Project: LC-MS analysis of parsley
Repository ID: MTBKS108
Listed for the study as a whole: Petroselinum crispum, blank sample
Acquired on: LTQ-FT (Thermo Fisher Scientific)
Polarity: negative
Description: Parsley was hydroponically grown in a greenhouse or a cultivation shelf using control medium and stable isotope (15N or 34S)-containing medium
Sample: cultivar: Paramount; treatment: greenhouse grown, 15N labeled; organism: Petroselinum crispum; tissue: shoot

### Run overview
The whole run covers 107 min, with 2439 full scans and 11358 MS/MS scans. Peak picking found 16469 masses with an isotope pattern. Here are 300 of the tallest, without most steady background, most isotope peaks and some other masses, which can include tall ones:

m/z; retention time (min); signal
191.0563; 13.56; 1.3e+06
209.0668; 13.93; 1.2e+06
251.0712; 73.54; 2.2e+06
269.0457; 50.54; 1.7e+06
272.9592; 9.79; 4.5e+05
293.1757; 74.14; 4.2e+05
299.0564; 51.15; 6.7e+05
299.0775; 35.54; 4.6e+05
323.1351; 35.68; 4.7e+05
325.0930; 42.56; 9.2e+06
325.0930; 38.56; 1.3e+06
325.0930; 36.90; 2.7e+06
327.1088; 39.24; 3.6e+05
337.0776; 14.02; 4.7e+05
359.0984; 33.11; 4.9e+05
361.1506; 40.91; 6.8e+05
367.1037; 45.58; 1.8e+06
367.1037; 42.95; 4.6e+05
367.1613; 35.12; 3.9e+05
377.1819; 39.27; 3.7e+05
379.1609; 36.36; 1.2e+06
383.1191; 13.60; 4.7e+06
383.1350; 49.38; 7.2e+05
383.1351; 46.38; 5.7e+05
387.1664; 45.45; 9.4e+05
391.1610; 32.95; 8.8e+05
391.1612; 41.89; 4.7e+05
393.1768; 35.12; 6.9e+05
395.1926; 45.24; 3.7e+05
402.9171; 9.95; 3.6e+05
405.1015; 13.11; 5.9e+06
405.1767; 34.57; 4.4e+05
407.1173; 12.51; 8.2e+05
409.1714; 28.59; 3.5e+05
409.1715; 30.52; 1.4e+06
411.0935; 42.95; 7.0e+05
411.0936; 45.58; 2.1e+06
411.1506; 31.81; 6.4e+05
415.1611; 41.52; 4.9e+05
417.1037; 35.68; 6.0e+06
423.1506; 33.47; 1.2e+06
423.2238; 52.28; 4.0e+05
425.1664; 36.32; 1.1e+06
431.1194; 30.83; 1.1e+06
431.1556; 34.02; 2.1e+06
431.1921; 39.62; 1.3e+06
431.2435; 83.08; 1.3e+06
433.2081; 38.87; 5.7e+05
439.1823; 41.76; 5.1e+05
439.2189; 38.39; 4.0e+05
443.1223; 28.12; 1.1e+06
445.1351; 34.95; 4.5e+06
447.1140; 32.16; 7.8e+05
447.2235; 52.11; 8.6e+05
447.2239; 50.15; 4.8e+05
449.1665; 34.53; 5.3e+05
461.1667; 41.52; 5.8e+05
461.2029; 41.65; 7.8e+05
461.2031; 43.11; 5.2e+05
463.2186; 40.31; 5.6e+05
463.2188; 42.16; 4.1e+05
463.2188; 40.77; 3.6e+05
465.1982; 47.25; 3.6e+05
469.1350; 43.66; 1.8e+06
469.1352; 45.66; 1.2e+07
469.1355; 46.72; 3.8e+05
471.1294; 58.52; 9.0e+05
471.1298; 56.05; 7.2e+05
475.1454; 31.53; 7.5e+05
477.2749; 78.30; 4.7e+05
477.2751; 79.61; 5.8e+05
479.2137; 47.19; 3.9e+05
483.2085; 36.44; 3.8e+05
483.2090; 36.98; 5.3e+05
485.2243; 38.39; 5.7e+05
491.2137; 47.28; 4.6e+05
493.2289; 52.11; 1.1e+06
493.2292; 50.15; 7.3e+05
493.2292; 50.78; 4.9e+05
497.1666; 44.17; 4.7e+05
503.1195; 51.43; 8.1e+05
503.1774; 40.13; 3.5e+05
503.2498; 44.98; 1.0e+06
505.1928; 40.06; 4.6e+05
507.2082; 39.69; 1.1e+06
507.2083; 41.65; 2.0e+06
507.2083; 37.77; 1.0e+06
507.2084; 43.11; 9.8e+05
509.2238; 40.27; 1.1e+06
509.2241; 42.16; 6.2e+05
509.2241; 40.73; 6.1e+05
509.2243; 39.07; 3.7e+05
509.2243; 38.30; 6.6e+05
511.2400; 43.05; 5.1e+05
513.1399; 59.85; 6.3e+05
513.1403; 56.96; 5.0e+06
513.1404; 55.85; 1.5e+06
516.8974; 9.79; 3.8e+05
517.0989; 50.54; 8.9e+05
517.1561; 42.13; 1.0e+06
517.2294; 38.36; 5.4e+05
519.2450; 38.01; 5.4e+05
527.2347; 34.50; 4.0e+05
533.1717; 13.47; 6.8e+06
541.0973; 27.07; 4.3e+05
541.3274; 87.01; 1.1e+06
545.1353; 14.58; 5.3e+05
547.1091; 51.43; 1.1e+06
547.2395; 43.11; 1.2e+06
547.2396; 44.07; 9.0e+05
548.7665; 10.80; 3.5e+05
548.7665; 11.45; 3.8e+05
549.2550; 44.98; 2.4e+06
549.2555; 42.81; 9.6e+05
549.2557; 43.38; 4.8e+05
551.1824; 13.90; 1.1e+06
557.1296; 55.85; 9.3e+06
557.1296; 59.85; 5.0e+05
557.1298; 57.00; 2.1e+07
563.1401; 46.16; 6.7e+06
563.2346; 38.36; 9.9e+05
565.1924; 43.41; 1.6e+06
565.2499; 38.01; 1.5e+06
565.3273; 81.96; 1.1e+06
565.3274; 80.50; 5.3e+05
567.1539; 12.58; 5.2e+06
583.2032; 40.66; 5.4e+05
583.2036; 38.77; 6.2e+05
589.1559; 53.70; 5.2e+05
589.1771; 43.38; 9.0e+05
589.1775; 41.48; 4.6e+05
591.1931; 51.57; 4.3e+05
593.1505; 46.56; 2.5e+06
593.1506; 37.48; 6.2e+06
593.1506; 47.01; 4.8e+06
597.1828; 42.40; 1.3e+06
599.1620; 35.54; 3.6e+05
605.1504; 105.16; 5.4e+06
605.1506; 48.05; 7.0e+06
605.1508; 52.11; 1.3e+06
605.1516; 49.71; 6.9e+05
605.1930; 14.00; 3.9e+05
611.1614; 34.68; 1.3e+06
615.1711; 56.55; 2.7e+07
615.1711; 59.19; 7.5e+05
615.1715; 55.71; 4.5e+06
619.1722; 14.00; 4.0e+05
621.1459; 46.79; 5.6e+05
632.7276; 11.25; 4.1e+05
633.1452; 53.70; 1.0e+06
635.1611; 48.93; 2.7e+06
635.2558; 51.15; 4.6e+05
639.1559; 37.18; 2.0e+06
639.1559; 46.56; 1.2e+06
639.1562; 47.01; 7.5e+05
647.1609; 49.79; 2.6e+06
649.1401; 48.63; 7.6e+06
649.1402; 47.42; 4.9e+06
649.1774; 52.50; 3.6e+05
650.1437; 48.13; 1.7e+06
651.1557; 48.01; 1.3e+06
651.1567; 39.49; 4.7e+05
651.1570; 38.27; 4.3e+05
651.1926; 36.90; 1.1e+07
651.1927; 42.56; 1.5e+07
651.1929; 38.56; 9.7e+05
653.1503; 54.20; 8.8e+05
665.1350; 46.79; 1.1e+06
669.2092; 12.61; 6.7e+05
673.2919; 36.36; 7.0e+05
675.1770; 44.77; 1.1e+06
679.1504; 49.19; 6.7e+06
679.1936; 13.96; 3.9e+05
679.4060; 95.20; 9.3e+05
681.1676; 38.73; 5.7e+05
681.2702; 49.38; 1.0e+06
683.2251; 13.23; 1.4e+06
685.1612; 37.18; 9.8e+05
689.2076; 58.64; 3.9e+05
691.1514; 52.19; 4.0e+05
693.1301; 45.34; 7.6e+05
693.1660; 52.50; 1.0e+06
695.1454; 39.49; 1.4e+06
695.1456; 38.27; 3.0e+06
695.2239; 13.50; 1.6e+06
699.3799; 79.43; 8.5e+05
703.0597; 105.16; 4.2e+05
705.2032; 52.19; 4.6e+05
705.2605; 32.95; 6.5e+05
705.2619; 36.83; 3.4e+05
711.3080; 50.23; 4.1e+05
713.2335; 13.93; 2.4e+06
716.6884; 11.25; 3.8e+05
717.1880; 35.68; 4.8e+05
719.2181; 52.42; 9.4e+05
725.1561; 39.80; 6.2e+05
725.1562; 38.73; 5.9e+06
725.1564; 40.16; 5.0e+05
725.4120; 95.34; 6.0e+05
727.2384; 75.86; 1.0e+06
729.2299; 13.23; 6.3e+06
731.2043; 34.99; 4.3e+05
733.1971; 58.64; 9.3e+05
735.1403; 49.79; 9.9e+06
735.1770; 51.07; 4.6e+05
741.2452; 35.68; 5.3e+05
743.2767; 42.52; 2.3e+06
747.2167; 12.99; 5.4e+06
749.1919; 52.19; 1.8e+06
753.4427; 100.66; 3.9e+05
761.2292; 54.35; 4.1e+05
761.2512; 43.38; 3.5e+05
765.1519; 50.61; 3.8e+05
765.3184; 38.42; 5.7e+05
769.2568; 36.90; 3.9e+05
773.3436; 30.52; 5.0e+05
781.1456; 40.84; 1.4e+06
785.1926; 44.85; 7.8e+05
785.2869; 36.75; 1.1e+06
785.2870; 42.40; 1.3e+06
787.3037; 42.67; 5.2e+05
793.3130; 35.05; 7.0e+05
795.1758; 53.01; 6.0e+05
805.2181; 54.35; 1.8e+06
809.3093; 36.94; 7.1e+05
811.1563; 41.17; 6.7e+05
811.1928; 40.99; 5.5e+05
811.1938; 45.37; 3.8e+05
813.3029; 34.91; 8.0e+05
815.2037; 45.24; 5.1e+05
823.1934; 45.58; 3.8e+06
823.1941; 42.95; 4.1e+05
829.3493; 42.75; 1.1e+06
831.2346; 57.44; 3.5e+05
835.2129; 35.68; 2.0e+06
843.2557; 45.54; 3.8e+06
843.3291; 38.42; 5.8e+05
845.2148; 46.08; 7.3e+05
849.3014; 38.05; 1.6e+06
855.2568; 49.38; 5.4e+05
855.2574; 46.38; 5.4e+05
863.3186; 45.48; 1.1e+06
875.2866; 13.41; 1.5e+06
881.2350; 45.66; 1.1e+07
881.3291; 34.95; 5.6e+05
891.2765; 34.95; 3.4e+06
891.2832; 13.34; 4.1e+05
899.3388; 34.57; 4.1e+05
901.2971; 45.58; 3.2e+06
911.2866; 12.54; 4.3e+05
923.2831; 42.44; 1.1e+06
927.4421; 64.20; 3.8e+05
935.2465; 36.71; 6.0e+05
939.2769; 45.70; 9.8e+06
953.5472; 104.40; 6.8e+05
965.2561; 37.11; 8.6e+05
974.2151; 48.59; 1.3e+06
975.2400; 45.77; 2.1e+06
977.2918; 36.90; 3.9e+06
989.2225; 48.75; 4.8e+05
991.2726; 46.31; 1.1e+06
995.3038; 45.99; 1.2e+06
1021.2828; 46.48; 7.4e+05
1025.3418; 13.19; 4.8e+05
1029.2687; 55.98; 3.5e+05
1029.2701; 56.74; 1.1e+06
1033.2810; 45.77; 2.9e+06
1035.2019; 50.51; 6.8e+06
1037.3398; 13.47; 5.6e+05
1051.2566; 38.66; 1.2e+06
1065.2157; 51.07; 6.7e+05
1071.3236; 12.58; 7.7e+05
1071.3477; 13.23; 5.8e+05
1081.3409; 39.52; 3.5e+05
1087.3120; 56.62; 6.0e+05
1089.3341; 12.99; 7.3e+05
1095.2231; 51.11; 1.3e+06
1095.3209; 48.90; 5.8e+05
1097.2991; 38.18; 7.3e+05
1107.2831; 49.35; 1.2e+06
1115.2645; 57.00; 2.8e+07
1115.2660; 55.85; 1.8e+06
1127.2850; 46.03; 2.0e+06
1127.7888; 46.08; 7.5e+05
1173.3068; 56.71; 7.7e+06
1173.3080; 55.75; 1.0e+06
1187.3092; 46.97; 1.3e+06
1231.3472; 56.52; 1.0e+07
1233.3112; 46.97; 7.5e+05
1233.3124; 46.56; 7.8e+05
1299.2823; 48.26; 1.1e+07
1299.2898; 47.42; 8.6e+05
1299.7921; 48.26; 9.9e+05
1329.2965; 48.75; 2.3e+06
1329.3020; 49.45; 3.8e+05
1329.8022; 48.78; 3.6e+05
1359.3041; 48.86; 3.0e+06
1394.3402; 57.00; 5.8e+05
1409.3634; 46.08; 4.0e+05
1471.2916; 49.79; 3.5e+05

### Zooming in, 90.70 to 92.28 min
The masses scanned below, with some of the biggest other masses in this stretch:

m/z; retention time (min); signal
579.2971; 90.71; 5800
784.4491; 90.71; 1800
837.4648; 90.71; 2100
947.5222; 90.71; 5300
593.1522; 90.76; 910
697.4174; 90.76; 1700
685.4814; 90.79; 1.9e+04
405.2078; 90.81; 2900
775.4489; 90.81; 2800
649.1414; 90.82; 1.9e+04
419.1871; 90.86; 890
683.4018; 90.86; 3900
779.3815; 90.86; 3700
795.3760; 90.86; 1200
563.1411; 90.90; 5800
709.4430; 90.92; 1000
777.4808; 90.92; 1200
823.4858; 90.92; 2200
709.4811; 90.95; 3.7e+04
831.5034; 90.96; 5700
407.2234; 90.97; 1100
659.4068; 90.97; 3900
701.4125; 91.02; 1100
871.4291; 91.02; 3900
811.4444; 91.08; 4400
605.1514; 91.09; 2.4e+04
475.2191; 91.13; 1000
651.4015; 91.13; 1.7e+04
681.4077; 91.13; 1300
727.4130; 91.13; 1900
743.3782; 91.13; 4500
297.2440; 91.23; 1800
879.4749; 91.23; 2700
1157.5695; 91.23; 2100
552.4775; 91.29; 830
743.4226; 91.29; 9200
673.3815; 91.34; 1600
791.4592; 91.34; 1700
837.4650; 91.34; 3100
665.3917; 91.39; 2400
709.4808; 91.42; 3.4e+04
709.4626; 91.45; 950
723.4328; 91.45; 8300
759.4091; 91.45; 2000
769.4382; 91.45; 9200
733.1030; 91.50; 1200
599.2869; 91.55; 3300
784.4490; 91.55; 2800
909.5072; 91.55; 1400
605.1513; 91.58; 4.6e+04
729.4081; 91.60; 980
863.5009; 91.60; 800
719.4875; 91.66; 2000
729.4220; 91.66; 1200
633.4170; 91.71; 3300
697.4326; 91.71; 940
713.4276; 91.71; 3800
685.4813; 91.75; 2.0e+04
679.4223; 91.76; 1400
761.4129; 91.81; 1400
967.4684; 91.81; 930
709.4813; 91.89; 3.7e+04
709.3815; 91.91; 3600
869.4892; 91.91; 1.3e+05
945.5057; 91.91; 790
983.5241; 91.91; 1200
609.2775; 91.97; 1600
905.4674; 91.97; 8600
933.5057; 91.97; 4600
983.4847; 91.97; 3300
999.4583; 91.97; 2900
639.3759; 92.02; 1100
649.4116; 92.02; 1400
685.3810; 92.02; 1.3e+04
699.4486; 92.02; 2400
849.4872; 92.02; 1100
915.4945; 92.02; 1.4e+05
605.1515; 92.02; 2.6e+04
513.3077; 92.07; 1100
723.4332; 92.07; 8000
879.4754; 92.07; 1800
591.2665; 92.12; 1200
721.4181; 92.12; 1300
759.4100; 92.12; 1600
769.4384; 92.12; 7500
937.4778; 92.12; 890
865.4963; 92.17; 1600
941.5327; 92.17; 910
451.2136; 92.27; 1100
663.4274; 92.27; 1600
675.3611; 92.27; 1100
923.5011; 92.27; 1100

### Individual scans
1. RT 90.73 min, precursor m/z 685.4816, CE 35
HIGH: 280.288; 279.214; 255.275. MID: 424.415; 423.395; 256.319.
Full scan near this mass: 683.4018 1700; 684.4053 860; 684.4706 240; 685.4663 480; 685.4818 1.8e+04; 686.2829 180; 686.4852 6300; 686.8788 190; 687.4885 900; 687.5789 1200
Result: Tentative composition C38H70O8P-. A better scan would help confirm this.

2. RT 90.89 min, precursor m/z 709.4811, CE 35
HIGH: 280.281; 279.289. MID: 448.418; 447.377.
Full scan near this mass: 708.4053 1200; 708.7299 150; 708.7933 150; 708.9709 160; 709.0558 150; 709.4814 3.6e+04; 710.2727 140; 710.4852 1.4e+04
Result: Tentative composition C40H70O8P-. A better scan would help confirm this. Some main peaks are unassigned, so the spectrum may be mixed.

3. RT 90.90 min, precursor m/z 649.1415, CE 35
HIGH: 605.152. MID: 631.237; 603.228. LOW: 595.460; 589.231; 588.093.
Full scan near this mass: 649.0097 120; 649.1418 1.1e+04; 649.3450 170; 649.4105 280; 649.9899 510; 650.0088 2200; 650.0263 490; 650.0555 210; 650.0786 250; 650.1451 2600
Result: Mass differences fit CO2 to 605.152. Tentative formulas, best first: C29H29O17- 0.29.

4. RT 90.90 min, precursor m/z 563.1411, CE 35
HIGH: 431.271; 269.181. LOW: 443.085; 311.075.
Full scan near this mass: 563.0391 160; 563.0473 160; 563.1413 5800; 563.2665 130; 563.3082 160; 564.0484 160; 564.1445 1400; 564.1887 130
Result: Composition C26H27O14-; not identified further. A better scan would help confirm this. Some main peaks are unassigned, so the spectrum may be mixed.

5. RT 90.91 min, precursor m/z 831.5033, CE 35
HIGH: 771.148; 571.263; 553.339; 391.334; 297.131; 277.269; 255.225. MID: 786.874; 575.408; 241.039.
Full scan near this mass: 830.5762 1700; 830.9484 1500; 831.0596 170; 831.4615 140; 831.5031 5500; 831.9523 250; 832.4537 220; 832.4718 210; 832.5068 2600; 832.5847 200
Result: Tentative composition C43H76O13P-.
Fragment ions: m/z 575.408 C31H60O7P-; m/z 553.339 C30H49O9-; m/z 391.334 C22H48O3P-

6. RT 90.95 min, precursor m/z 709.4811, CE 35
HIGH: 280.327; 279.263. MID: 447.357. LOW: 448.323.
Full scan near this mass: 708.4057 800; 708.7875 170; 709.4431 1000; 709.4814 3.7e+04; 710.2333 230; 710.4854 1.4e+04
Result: Tentative composition C40H70O8P-. A better scan would help confirm this. Some main peaks are unassigned, so the spectrum may be mixed.

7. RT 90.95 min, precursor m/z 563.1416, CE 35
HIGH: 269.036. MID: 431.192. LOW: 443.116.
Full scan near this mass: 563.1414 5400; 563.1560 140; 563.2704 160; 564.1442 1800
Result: Composition C26H27O14-; not identified further. A better scan would help confirm this. Some main peaks are unassigned, so the spectrum may be mixed.

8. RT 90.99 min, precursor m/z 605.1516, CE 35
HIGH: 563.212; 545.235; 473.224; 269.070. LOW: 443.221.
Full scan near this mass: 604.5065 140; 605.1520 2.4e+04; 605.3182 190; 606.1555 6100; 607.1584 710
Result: Tentative composition C28H29O15-. Some main peaks are unassigned, so the spectrum may be mixed.

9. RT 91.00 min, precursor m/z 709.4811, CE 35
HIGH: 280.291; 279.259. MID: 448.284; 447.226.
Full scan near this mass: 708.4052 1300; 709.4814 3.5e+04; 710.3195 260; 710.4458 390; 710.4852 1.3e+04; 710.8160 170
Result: Tentative composition C40H70O8P-. A better scan would help confirm this. Some main peaks are unassigned, so the spectrum may be mixed.

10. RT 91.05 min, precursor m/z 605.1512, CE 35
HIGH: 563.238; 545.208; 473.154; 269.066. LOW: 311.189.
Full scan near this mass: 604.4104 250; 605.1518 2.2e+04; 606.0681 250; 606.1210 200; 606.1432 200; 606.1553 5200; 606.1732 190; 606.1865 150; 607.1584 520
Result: Tentative composition C28H29O15-. A better scan would help confirm this. Some main peaks are unassigned, so the spectrum may be mixed.

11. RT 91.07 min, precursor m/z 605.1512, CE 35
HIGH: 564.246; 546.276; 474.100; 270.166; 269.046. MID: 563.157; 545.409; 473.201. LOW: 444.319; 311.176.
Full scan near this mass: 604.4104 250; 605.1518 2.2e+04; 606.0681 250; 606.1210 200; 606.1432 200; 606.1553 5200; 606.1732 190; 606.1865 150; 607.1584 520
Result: Tentative composition C28H29O15-. Some main peaks are unassigned, so the spectrum may be mixed.

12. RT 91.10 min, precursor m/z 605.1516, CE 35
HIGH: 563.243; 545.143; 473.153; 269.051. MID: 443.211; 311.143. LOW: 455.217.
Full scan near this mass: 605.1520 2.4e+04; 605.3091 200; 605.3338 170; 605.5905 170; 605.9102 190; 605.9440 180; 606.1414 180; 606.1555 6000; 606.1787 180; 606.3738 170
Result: Tentative composition C28H29O15-. A better scan would help confirm this. Some main peaks are unassigned, so the spectrum may be mixed.

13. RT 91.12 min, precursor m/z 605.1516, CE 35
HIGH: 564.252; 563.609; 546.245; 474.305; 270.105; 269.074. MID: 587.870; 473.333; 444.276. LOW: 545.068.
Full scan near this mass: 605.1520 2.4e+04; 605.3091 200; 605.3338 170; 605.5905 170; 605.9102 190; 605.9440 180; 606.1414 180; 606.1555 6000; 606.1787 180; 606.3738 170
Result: Tentative composition C28H29O15-. A better scan would help confirm this. Some main peaks are unassigned, so the spectrum may be mixed.

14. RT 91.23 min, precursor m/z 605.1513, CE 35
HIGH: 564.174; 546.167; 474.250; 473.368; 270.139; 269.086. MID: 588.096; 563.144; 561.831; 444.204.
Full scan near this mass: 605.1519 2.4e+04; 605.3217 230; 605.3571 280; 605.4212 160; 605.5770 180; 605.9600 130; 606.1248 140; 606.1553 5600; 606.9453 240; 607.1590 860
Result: Tentative composition C28H29O15-. A better scan would help confirm this. Some main peaks are unassigned, so the spectrum may be mixed.

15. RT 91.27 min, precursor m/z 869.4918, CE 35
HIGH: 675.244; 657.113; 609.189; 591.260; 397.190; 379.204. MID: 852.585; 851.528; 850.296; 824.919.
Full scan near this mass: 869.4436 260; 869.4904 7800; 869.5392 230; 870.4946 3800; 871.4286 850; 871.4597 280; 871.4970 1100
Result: Tentative composition C45H73O16-. A better scan would help confirm this. Some main peaks are unassigned, so the spectrum may be mixed.

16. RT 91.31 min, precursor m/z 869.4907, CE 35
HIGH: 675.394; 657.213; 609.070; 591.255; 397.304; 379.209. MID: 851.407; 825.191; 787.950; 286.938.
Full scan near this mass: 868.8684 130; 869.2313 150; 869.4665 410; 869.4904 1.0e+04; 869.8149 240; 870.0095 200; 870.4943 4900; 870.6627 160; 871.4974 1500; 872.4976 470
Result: Tentative composition C45H73O16-. A better scan would help confirm this. Some main peaks are unassigned, so the spectrum may be mixed.

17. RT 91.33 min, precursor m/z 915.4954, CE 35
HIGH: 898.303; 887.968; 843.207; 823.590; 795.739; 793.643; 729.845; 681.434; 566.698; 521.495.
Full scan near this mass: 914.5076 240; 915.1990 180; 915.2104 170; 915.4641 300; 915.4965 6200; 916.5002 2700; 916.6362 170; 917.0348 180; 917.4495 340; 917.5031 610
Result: Tentative composition C46H75O18-. This ion alone may not settle the call. Some main peaks are unassigned, so the spectrum may be mixed.

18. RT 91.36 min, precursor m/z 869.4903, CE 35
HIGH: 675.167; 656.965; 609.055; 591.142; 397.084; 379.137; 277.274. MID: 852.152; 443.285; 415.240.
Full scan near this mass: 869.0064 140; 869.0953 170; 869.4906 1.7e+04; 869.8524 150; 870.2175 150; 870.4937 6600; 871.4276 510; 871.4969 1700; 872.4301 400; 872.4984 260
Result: Tentative composition C45H73O16-. A better scan would help confirm this. Some main peaks are unassigned, so the spectrum may be mixed.

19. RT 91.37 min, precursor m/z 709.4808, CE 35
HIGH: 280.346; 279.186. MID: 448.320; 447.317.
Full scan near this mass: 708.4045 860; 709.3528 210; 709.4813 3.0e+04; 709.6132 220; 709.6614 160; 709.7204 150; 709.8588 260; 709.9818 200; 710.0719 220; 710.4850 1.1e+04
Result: Tentative composition C40H70O8P-. A better scan would help confirm this.

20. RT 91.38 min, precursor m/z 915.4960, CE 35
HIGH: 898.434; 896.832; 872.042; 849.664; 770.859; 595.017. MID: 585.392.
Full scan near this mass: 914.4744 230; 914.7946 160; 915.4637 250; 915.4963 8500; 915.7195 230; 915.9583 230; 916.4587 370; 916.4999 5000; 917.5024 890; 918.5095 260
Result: Tentative composition C46H75O18-. This ion alone may not settle the call. Some main peaks are unassigned, so the spectrum may be mixed.

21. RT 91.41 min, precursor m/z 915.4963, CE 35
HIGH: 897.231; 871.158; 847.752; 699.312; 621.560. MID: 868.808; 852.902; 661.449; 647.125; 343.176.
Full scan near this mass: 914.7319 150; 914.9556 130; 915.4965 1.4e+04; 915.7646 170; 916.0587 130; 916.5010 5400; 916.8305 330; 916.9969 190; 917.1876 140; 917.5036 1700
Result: Tentative composition C46H75O18-. This ion alone may not settle the call. Some main peaks are unassigned, so the spectrum may be mixed.

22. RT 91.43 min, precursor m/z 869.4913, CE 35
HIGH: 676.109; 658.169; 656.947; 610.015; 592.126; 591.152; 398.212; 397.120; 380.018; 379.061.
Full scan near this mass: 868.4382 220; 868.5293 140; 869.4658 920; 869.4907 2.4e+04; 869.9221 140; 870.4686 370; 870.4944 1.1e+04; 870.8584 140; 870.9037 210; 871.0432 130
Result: Tentative composition C45H73O16-. A better scan would help confirm this. Some main peaks are unassigned, so the spectrum may be mixed.

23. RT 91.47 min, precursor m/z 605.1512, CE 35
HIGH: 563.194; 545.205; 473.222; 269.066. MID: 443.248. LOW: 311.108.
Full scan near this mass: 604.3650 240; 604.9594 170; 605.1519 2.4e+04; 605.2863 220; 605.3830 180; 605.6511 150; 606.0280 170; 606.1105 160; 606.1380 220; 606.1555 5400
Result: Tentative composition C28H29O15-. A better scan would help confirm this. Some main peaks are unassigned, so the spectrum may be mixed.

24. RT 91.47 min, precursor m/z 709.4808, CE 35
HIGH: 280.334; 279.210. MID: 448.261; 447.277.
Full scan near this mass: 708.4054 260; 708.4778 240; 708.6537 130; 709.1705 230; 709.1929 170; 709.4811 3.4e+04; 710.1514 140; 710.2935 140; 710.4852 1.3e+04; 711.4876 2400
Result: [M-H]- of C40H71O8P; a weak lead is CCCCCC=CCC=CCCCCCCCC(=O)OCC(COP(=O)(O)OC)OC(=O)CCCCCCCC=CCC=CCCCCC or something close to it. A better scan would help confirm this.
Fragment ions: m/z 279.210 C14H32O3P-
Ranked candidates for C40H71O8P [M-H]-: CCCCCC=CCC=CCCCCCCCC(=O)OCC(COP(=O)(O)OC)OC(=O)CCCCCCCC=CCC=CCCCCC: 12%; CCCCC=CCC=CCCCCCCCC(=O)OCC(COP(=O)(O)OCC)OC(=O)CCCCCCCC=CCC=CCCCCC: 7%; CCCC=CCC=CCCCCCCCC(=O)OCC(COP(=O)(O)OCCC)OC(=O)CCCCCCCC=CCC=CCCCCC: 3%; none of these: 78%

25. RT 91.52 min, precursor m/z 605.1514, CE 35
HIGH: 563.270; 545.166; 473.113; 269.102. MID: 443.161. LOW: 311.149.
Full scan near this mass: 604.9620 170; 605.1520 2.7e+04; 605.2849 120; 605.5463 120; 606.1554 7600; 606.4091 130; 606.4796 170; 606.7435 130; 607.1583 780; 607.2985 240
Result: Tentative composition C28H29O15-. A better scan would help confirm this.
Fragment ions: m/z 311.149 C16H23O6-; m/z 269.102 C13H17O6-

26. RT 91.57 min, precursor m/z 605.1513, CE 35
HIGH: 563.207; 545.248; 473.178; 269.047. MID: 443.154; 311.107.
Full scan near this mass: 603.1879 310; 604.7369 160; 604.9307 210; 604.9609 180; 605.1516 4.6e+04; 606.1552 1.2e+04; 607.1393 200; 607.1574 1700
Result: Tentative composition C28H29O15-. A better scan would help confirm this.

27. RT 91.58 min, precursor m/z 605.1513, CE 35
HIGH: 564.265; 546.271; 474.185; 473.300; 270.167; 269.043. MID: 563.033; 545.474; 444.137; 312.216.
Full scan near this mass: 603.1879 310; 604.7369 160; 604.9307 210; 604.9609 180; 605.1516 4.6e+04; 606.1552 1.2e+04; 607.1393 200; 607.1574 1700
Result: Tentative composition C28H29O15-. A better scan would help confirm this. Some main peaks are unassigned, so the spectrum may be mixed.

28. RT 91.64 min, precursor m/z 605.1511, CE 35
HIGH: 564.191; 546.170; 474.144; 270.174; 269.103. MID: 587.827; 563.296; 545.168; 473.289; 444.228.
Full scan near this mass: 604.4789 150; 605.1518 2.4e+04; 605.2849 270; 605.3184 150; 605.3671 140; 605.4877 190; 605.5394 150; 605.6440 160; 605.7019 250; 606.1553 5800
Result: Tentative composition C28H29O15-. A better scan would help confirm this. Some main peaks are unassigned, so the spectrum may be mixed.

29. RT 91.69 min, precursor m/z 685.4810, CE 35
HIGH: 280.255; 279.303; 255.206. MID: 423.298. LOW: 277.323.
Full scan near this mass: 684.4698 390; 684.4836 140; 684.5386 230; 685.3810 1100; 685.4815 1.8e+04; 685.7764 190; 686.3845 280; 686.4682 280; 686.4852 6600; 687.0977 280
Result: Tentative composition C38H70O8P-. A better scan would help confirm this.

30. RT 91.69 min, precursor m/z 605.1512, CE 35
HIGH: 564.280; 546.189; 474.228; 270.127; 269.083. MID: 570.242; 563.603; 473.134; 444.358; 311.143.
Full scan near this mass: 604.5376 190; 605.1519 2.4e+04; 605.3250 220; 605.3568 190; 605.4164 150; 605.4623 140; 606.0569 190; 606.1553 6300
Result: Tentative composition C28H29O15-.
Fragment ions: m/z 311.143 C23H19O-; m/z 270.127 C17H18O3-•; m/z 269.083 C16H13O4-

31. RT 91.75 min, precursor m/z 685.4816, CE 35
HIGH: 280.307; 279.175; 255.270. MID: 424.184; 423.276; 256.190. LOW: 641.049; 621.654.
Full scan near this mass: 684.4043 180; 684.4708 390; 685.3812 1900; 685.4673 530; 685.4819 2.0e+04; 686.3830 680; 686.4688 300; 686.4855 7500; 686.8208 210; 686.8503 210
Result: [M-H]- of C38H71O8P; probably CCCCCC=CCC=CCCCCCCCC(=O)OC(COC(=O)CCCCCCCCCCCCCCC)COP(=O)(O)OC or a near isomer. A better scan would help confirm this.
Fragment ions: m/z 279.175 C20H23O-; m/z 255.270 C17H35O-
Ranked candidates for C38H71O8P [M-H]-: CCCCCC=CCC=CCCCCCCCC(=O)OC(COC(=O)CCCCCCCCCCCCCCC)COP(=O)(O)OC: 7%; none of these: 93%

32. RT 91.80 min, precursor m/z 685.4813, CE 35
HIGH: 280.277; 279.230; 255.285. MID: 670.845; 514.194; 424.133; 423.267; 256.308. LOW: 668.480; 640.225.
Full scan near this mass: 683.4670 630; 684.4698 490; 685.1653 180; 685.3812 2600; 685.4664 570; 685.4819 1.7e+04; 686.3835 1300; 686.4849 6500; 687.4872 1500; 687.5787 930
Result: Tentative composition C38H70O8P-. A better scan would help confirm this.

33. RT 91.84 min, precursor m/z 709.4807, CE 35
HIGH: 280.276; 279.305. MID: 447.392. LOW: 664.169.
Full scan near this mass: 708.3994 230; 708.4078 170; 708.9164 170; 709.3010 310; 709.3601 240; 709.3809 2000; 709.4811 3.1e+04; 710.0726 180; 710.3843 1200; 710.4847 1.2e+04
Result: C40H70O8P-; most likely C40H71O8P as [M-H]-. No structure assigned. A better scan would help confirm this.
Fragment ions: m/z 279.305 C20H39-
Ranked candidates for C40H71O8P [M-H]-: CCCCC=CCC=CCCCCCCCC(=O)OCC(COP(=O)(O)OCC)OC(=O)CCCCCCCC=CCC=CCCCCC: 15%; CCCCCC=CCC=CCCCCCCCC(=O)OCC(COP(=O)(O)OC)OC(=O)CCCCCCCC=CCC=CCCCCC: 13%; none of these: 72%

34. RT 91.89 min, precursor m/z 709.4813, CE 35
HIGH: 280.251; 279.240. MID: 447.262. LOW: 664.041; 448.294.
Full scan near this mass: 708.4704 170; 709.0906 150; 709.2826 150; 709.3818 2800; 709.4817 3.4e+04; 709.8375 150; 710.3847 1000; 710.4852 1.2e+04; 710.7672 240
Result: Tentative composition C40H70O8P-. A better scan would help confirm this. Some main peaks are unassigned, so the spectrum may be mixed.

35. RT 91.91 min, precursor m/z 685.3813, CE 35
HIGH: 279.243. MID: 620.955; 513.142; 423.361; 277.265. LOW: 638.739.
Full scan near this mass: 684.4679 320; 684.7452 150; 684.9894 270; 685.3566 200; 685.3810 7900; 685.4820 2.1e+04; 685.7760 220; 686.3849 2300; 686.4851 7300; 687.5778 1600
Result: Tentative formulas, best first: C36H53N4O9- 0.10. The spectrum may be mixed.

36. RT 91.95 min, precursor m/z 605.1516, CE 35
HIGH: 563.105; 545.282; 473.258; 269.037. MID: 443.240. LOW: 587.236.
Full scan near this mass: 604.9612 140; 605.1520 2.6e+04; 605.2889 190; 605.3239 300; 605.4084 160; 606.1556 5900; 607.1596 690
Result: Tentative composition C28H29O15-. A better scan would help confirm this. Some main peaks are unassigned, so the spectrum may be mixed.

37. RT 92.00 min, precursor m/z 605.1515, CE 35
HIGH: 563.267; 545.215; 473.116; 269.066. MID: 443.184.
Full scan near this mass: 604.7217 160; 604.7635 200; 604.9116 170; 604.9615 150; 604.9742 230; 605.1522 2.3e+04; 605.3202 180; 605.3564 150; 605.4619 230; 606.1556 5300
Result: Tentative composition C28H29O15-. A better scan would help confirm this. Some main peaks are unassigned, so the spectrum may be mixed.

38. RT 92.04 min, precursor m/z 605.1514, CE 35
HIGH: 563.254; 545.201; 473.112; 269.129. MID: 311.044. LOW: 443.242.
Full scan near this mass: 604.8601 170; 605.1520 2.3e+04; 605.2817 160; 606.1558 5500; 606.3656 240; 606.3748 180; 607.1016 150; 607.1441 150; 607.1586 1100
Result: Tentative composition C28H29O15-. A better scan would help confirm this. Some main peaks are unassigned, so the spectrum may be mixed.

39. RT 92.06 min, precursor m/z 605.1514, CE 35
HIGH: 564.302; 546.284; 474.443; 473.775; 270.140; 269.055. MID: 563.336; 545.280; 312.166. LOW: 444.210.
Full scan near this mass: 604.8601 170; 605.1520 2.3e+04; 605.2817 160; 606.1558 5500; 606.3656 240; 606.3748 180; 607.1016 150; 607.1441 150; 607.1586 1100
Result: Tentative composition C28H29O15-. A better scan would help confirm this. Some main peaks are unassigned, so the spectrum may be mixed.

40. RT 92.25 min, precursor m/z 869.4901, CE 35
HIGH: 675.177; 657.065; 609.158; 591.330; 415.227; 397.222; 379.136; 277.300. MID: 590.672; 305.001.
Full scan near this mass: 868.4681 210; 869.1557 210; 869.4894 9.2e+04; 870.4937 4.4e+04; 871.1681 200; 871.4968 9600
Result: Tentative composition C45H73O16-. Some main peaks are unassigned, so the spectrum may be mixed.

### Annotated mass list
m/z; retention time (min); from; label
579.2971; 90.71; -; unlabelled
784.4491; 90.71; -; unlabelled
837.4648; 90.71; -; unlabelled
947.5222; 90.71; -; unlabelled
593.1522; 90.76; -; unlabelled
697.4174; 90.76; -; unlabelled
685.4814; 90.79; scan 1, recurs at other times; tentatively C38H70O8P- (perhaps background, or a peak's tail)
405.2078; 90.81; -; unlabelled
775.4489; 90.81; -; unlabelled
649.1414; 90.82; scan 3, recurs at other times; unlabelled (perhaps background, or a peak's tail)
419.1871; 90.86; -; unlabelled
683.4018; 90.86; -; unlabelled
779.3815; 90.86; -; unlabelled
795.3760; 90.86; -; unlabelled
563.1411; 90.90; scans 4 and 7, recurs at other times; probably C26H27O14- (the spectrum may be mixed) (perhaps background, or a peak's tail)
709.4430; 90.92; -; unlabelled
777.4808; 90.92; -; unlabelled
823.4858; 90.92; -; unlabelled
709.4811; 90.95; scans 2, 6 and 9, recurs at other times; tentatively C40H70O8P- (the spectrum may be mixed) (perhaps background, or a peak's tail)
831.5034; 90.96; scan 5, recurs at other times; tentatively C43H76O13P- (perhaps background, or a peak's tail)
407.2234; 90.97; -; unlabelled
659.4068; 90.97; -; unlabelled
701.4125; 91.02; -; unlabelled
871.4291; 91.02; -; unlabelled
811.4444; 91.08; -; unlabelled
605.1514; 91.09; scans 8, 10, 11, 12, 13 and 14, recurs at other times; tentatively C28H29O15- (the spectrum may be mixed) (perhaps background, or a peak's tail)
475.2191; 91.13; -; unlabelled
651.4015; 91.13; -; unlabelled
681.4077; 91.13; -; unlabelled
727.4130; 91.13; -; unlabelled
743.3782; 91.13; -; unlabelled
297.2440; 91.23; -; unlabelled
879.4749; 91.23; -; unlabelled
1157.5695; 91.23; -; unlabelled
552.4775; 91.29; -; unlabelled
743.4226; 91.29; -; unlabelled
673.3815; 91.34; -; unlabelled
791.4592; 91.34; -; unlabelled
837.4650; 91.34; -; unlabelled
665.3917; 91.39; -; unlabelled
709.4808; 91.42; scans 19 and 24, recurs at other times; tentatively CCCCCC=CCC=CCCCCCCCC(=O)OCC(COP(=O)(O)OC)OC(=O)CCCCCCCC=CCC=CCCCCC or an isomer, C40H71O8P [M-H]- (perhaps background, or a peak's tail)
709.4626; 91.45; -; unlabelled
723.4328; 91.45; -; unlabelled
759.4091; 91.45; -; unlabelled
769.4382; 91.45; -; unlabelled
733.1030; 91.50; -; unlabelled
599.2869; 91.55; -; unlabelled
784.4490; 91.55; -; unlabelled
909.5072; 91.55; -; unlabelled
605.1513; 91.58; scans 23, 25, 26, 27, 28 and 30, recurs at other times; tentatively C28H29O15- (the spectrum may be mixed) (perhaps background, or a peak's tail)
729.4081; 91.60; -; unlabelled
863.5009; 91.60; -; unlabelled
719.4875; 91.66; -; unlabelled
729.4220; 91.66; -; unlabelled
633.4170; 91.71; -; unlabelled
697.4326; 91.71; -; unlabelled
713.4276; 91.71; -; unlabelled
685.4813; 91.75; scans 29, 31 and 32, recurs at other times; likely CCCCCC=CCC=CCCCCCCCC(=O)OC(COC(=O)CCCCCCCCCCCCCCC)COP(=O)(O)OC or an isomer, C38H71O8P [M-H]- (perhaps background, or a peak's tail)
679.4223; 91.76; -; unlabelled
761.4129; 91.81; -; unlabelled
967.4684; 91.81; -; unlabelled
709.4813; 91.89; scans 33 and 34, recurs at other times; probably C40H71O8P [M-H]- (perhaps background, or a peak's tail)
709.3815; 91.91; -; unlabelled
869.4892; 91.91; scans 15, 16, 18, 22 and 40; tentatively C45H73O16- (the spectrum may be mixed), which with 905.4674 and 983.4847 fits [M-H]- of C45H74O16
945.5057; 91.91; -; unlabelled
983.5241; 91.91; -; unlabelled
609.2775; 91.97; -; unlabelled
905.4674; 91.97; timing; probably [M+Cl]- of the molecule that gives 869.4892 (tentatively C45H74O16)
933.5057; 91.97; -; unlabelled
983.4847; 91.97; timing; probably [M+CF3COO]- of the molecule that gives 869.4892 (tentatively C45H74O16)
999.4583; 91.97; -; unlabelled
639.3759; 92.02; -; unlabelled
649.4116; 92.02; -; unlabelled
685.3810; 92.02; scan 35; unlabelled
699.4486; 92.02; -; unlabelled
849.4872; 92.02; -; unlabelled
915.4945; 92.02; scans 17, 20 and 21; tentatively C46H75O18- (the spectrum may be mixed)
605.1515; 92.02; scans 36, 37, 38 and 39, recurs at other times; tentatively C28H29O15- (the spectrum may be mixed) (perhaps background, or a peak's tail)
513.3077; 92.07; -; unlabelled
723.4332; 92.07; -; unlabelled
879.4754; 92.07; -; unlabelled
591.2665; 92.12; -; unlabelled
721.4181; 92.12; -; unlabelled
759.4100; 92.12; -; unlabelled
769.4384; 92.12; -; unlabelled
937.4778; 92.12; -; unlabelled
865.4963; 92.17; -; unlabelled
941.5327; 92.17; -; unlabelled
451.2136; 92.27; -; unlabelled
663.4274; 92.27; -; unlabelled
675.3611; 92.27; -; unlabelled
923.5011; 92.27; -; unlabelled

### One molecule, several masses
- At 91.91 min, 3 masses probably come from one molecule, C45H74O16: 869.4892 [M-H]-, 905.4674 [M+Cl]- and 983.4847 [M+CF3COO]-.